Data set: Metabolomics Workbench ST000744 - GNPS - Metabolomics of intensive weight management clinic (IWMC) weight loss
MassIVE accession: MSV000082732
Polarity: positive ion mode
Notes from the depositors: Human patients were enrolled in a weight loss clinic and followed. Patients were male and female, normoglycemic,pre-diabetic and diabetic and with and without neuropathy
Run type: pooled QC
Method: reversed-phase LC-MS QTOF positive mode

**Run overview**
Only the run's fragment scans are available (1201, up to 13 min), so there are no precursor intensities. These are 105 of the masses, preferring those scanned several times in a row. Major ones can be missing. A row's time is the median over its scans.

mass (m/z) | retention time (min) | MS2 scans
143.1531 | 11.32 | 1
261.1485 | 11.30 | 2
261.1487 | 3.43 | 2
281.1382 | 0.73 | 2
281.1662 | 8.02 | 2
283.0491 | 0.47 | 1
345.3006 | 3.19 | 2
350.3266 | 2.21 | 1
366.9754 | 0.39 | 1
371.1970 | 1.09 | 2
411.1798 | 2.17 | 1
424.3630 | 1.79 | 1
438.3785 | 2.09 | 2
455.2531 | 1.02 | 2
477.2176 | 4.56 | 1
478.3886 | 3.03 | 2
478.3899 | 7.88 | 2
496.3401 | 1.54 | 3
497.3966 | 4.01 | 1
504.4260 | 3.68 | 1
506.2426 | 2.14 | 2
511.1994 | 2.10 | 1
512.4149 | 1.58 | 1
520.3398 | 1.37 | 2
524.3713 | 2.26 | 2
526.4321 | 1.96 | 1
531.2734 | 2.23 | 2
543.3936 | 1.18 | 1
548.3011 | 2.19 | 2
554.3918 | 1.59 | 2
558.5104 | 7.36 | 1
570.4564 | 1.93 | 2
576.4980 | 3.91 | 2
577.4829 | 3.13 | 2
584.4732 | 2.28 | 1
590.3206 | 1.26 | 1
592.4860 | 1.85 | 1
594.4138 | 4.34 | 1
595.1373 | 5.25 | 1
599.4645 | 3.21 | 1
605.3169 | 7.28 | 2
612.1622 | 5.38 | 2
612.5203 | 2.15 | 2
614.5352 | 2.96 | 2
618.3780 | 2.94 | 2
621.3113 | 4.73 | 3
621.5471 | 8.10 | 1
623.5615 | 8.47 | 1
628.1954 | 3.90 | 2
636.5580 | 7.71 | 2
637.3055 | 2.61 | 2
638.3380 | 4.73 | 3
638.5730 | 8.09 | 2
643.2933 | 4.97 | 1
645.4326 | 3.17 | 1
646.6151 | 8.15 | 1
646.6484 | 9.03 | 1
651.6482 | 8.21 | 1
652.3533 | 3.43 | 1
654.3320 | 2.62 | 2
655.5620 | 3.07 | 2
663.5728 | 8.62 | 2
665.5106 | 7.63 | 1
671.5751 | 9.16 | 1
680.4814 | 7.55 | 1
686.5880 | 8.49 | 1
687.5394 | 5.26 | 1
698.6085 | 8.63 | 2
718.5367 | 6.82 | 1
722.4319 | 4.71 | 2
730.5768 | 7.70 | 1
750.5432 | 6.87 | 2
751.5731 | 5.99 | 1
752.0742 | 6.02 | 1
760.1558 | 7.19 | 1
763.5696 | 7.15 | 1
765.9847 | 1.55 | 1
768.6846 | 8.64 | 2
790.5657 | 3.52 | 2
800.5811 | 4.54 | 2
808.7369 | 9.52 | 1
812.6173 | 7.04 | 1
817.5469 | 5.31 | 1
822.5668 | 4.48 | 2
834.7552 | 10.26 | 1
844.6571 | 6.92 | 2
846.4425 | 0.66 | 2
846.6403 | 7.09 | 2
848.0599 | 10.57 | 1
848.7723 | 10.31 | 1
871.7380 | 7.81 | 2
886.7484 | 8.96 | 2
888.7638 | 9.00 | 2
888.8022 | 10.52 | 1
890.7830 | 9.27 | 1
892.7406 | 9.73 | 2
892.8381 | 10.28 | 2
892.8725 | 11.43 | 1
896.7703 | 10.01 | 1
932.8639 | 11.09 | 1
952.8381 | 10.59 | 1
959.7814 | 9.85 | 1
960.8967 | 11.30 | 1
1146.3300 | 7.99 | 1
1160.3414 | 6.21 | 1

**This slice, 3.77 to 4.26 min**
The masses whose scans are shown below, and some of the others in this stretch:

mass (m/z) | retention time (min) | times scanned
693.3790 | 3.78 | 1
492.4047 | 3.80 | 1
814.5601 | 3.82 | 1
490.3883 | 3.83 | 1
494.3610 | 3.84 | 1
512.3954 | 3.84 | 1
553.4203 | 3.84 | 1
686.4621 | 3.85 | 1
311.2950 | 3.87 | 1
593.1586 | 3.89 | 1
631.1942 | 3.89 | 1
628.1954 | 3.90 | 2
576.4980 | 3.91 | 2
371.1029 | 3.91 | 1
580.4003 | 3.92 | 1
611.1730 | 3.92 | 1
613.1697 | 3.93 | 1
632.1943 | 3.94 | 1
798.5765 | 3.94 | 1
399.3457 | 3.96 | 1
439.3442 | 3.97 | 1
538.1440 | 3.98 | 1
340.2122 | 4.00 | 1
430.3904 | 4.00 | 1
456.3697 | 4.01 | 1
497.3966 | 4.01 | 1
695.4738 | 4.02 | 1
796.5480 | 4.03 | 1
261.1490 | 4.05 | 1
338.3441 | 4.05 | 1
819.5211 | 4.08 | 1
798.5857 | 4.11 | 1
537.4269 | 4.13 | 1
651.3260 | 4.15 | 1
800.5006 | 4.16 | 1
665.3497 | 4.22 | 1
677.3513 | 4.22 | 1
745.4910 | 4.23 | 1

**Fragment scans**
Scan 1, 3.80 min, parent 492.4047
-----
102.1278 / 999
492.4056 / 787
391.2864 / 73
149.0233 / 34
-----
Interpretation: Best ion formula, uncertain: C30H54NO4+.
Peaks: 492.4056 C30H54NO4+ (precursor); 391.2864 C24H39O4+ (loss of C6H15N)

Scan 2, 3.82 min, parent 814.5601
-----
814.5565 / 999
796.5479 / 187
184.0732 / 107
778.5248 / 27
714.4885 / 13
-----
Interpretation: Best ion formula, uncertain: C44H81NO10P+. Likely class: Glycerophospholipids.
Peaks: 814.5565 C44H81NO10P+ (precursor); 796.5479 C44H79NO9P+ (loss of H2O); 184.0732 C5H15NO4P+

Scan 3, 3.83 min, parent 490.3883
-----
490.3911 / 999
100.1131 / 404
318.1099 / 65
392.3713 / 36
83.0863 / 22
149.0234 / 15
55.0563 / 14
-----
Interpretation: C30H52NO4+; most likely C30H51NO4 as [M+H]+. No structure assigned.
Peaks: 490.3911 C30H52NO4+ (precursor); 100.1131 C6H14N+; 83.0863 C6H11+

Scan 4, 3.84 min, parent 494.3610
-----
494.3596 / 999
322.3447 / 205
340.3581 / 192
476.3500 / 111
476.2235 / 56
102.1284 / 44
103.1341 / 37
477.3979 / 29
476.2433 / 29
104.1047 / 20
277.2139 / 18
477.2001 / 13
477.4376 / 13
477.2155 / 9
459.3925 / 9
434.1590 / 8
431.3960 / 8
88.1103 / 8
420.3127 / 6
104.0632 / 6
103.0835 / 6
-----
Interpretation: Likely the lipid LPE O-20:1 (C25H52NO6P, [M+H]+). A better scan would help confirm this.
Peaks: 494.3596 C25H53NO6P+ (precursor); 476.3500 C25H51NO5P+ (loss of H2O); 340.3581 C22H46NO+ (loss of C3H7O5P); 322.3447 C22H44N+ (loss of C3H9O6P); 102.1284 C6H16N+

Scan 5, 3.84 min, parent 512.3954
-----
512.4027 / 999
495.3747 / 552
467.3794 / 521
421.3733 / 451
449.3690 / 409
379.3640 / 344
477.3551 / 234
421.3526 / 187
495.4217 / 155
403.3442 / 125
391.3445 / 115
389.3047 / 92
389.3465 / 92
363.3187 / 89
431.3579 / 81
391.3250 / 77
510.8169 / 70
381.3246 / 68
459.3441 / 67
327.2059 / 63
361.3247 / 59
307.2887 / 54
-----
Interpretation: Mass differences fit H2O + NH3 to 477.3551. No confident formula. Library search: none.

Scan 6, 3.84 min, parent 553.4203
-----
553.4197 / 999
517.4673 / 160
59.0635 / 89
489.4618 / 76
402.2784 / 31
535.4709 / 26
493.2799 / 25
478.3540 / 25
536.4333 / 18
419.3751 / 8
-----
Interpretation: Best ion formula, uncertain: C31H57N2O6+. This ion alone may not settle the call.

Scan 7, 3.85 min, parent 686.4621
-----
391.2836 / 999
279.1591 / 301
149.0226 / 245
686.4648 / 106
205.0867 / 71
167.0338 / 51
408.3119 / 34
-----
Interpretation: Best ion formula, uncertain: C40H64NO8+. This ion alone may not settle the call.
Peaks: 686.4648 C40H64NO8+ (precursor); 391.2836 C24H39O4+; 279.1591 C16H23O4+; 205.0867 C12H13O3+; 167.0338 C8H7O4+; 149.0226 C8H5O3+

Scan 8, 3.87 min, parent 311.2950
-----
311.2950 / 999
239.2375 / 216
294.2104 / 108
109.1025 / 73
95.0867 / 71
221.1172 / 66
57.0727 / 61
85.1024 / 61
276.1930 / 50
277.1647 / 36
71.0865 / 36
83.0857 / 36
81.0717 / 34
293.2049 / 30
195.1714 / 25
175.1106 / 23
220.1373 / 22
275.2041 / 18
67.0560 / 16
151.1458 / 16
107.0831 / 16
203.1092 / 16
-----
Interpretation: Composition C20H39O2+; not identified further. A better scan would help confirm this.

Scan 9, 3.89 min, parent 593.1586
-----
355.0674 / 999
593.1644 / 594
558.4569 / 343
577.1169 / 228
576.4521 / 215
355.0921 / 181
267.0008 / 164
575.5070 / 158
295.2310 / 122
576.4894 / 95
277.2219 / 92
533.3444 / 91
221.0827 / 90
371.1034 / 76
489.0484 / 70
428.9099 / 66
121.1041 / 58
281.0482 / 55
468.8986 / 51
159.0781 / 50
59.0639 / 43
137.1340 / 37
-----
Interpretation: Likely siloxane background ion. A better scan would help confirm this.

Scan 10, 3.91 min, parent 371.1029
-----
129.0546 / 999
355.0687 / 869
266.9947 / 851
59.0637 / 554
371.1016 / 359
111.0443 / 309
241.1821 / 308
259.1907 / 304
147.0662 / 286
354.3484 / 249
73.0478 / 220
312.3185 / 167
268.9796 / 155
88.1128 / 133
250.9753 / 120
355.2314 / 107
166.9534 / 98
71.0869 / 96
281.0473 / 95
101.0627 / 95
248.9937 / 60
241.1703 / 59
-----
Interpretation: Likely siloxane background ion.

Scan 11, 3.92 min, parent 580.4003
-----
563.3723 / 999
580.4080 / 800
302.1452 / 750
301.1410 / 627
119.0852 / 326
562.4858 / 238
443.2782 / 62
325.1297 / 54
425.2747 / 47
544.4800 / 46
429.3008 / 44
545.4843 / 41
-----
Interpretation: Mass differences fit NH3 to 563.3723. Low-mass fragments fit 119.0852 C9H11+. No confident formula. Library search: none.

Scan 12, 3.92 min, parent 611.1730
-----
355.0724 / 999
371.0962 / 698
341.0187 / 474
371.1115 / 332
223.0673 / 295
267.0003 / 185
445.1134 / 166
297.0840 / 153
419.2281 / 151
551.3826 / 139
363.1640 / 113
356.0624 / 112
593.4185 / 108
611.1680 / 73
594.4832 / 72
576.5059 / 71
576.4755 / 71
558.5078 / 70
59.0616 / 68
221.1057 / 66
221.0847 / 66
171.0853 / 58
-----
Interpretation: Likely siloxane background ion. A better scan would help confirm this.

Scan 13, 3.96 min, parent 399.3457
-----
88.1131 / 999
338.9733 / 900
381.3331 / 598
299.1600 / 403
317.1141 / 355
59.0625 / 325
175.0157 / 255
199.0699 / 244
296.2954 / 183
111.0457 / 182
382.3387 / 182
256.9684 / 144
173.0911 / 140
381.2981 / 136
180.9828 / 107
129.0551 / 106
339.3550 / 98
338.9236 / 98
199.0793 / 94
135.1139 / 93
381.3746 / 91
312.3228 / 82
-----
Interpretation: Best ion formula, uncertain: C24H47O4+. The call may need more than this one scan.

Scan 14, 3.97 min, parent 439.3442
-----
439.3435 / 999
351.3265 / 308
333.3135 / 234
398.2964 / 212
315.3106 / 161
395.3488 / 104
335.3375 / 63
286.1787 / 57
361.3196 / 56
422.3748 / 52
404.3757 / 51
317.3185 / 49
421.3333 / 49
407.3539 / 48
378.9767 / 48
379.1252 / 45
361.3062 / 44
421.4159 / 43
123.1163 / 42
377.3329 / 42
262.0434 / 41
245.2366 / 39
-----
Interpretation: Mass differences fit H2O to 421.3333. Low-mass fragments fit 123.1163 C9H15+. No confident formula. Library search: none.

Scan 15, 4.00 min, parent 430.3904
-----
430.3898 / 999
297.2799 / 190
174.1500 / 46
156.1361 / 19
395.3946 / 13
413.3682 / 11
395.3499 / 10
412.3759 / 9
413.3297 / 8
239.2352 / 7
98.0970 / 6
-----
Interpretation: Composition C25H52NO4+; not identified further. Likely class: Fatty Acyls.
Peaks: 430.3898 C25H52NO4+ (precursor); 412.3759 C25H50NO3+ (loss of H2O); 395.3499 C25H47O3+ (loss of H2O + NH3); 297.2799 C19H37O2+ (loss of C6H15NO2)

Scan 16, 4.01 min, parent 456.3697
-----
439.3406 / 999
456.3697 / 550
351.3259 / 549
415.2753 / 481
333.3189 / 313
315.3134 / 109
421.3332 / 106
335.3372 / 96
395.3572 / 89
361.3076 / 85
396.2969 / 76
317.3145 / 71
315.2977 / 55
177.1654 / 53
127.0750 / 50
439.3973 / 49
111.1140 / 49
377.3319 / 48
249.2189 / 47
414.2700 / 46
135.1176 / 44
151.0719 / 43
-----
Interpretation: C26H50NO5+; most likely C26H46O5 as [M+NH4]+. No structure assigned. A better scan would help confirm this.
Peaks: 456.3697 C26H50NO5+ (precursor); 439.3406 C26H47O5+ (loss of NH3); 421.3332 C26H45O4+ (loss of H2O + NH3); 361.3076 C24H41O2+; 351.3259 C23H43O2+ (loss of C3H7NO3); 135.1176 C10H15+; 127.0750 C7H11O2+
Candidates for C26H46O5 [M+NH4]+, with the chance of each: CCCCCCCCCCCCCCCCCC=C1CC(CO)(COC(C)=O)OC1=O: 37%; not listed: 63%

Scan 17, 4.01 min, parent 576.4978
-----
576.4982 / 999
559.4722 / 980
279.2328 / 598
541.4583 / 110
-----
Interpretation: C36H66NO4+; most likely C36H62O4 as [M+NH4]+. No structure assigned. Likely class: Fatty Acyls.
Peaks: 576.4982 C36H66NO4+ (precursor); 559.4722 C36H63O4+ (loss of NH3); 541.4583 C36H61O3+ (loss of H2O + NH3); 279.2328 C18H31O2+

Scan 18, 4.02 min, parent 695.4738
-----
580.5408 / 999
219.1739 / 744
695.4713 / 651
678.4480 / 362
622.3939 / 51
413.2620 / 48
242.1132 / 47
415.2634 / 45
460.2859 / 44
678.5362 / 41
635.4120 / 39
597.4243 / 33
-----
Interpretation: Best ion formula, uncertain: C40H63N4O6+.
Peaks: 695.4713 C40H63N4O6+ (precursor); 678.4480 C40H60N3O6+ (loss of NH3); 460.2859 C30H38NO3+; 415.2634 C29H35O2+; 413.2620 C21H37N2O6+; 242.1132 C10H16N3O4+; 219.1739 C15H23O+

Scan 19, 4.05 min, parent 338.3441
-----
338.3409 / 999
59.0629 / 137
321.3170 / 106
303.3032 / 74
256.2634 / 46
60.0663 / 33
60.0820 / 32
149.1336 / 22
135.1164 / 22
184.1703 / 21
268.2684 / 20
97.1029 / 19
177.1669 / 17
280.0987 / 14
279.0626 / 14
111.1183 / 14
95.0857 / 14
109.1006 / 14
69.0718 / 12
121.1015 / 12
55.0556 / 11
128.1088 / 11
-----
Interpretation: Composition C22H44NO+; not identified further.

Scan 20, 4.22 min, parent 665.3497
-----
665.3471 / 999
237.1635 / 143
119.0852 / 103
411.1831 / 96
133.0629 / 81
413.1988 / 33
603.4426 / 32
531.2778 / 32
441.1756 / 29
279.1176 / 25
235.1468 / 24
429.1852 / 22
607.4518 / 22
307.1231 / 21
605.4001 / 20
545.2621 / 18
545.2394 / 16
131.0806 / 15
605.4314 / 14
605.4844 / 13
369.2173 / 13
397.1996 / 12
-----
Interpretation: Low-mass fragments fit 131.0806 C5H11N2O2+, 119.0852 C9H11+. No confident formula. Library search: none.

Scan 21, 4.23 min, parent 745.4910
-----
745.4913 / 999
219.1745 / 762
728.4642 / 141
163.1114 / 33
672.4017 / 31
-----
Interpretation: [M+NH4]+ of C44H61N3O6; best candidate, uncertain: CC(C)(C)c1cc(Cn2c(=O)n(Cc3cc(C(C)(C)C)c(O)c(C(C)(C)C)c3)c(=O)n(Cc3cc(C(C)(C)C)c(O)c(C(C)(C)C)c3)c2=O)ccc1O. Likely class: Benzene and substituted derivatives.
Peaks: 745.4913 C44H65N4O6+ (precursor); 728.4642 C44H62N3O6+ (loss of NH3); 672.4017 C40H54N3O6+ (loss of C4H11N); 219.1745 C15H23O+; 163.1114 C11H15O+
Candidates for C44H61N3O6 [M+NH4]+, with the chance of each: CC(C)(C)c1cc(Cn2c(=O)n(Cc3cc(C(C)(C)C)c(O)c(C(C)(C)C)c3)c(=O)n(Cc3cc(C(C)(C)C)c(O)c(C(C)(C)C)c3)c2=O)ccc1O: 67%; not listed: 33%

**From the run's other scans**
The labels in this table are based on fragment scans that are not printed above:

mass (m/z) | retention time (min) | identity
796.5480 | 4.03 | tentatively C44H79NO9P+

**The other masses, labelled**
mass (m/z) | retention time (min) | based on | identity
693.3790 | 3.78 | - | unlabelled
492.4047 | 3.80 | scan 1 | tentatively C30H54NO4+
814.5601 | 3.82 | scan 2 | tentatively C44H81NO10P+
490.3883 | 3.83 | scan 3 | probably C30H51NO4 [M+H]+
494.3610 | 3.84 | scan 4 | likely LPE O-20:1, C25H52NO6P [M+H]+
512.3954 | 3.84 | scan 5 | unlabelled
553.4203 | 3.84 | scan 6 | tentatively C31H57N2O6+
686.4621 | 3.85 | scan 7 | tentatively C40H64NO8+
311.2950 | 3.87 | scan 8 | probably C20H39O2+
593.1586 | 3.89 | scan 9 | probably a siloxane background ion
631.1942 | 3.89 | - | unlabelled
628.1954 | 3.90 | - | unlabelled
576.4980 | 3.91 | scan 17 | probably C36H62O4 [M+NH4]+
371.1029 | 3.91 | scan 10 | probably a siloxane background ion
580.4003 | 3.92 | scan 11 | unlabelled
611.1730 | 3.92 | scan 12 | probably a siloxane background ion
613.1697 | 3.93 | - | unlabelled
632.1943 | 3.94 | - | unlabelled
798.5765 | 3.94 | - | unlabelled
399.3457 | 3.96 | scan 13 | tentatively C24H47O4+
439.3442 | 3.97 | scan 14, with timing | probably [M+H]+ of the molecule that gives 456.3697 (C26H46O5)
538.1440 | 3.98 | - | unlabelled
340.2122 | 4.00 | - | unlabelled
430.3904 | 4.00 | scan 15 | C25H52NO4+
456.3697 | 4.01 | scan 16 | probably C26H46O5 [M+NH4]+
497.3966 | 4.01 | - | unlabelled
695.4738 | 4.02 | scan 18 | tentatively C40H63N4O6+
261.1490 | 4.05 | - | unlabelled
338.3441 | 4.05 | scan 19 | probably C22H44NO+
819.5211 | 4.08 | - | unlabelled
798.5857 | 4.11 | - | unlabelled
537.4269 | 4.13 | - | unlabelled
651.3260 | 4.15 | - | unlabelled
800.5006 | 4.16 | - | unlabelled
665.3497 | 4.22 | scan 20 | unlabelled
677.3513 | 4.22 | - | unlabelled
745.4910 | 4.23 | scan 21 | tentatively CC(C)(C)c1cc(Cn2c(=O)n(Cc3cc(C(C)(C)C)c(O)c(C(C)(C)C)c3)c(=O)n(Cc3cc(C(C)(C)C)c(O)c(C(C)(C)C)c3)c2=O)ccc1O, C44H61N3O6 [M+NH4]+, usually a lab contaminant

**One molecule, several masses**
- At 4.01 min, 2 masses probably come from one molecule, C26H46O5: 456.3697 [M+NH4]+ and 439.3442 [M+H]+.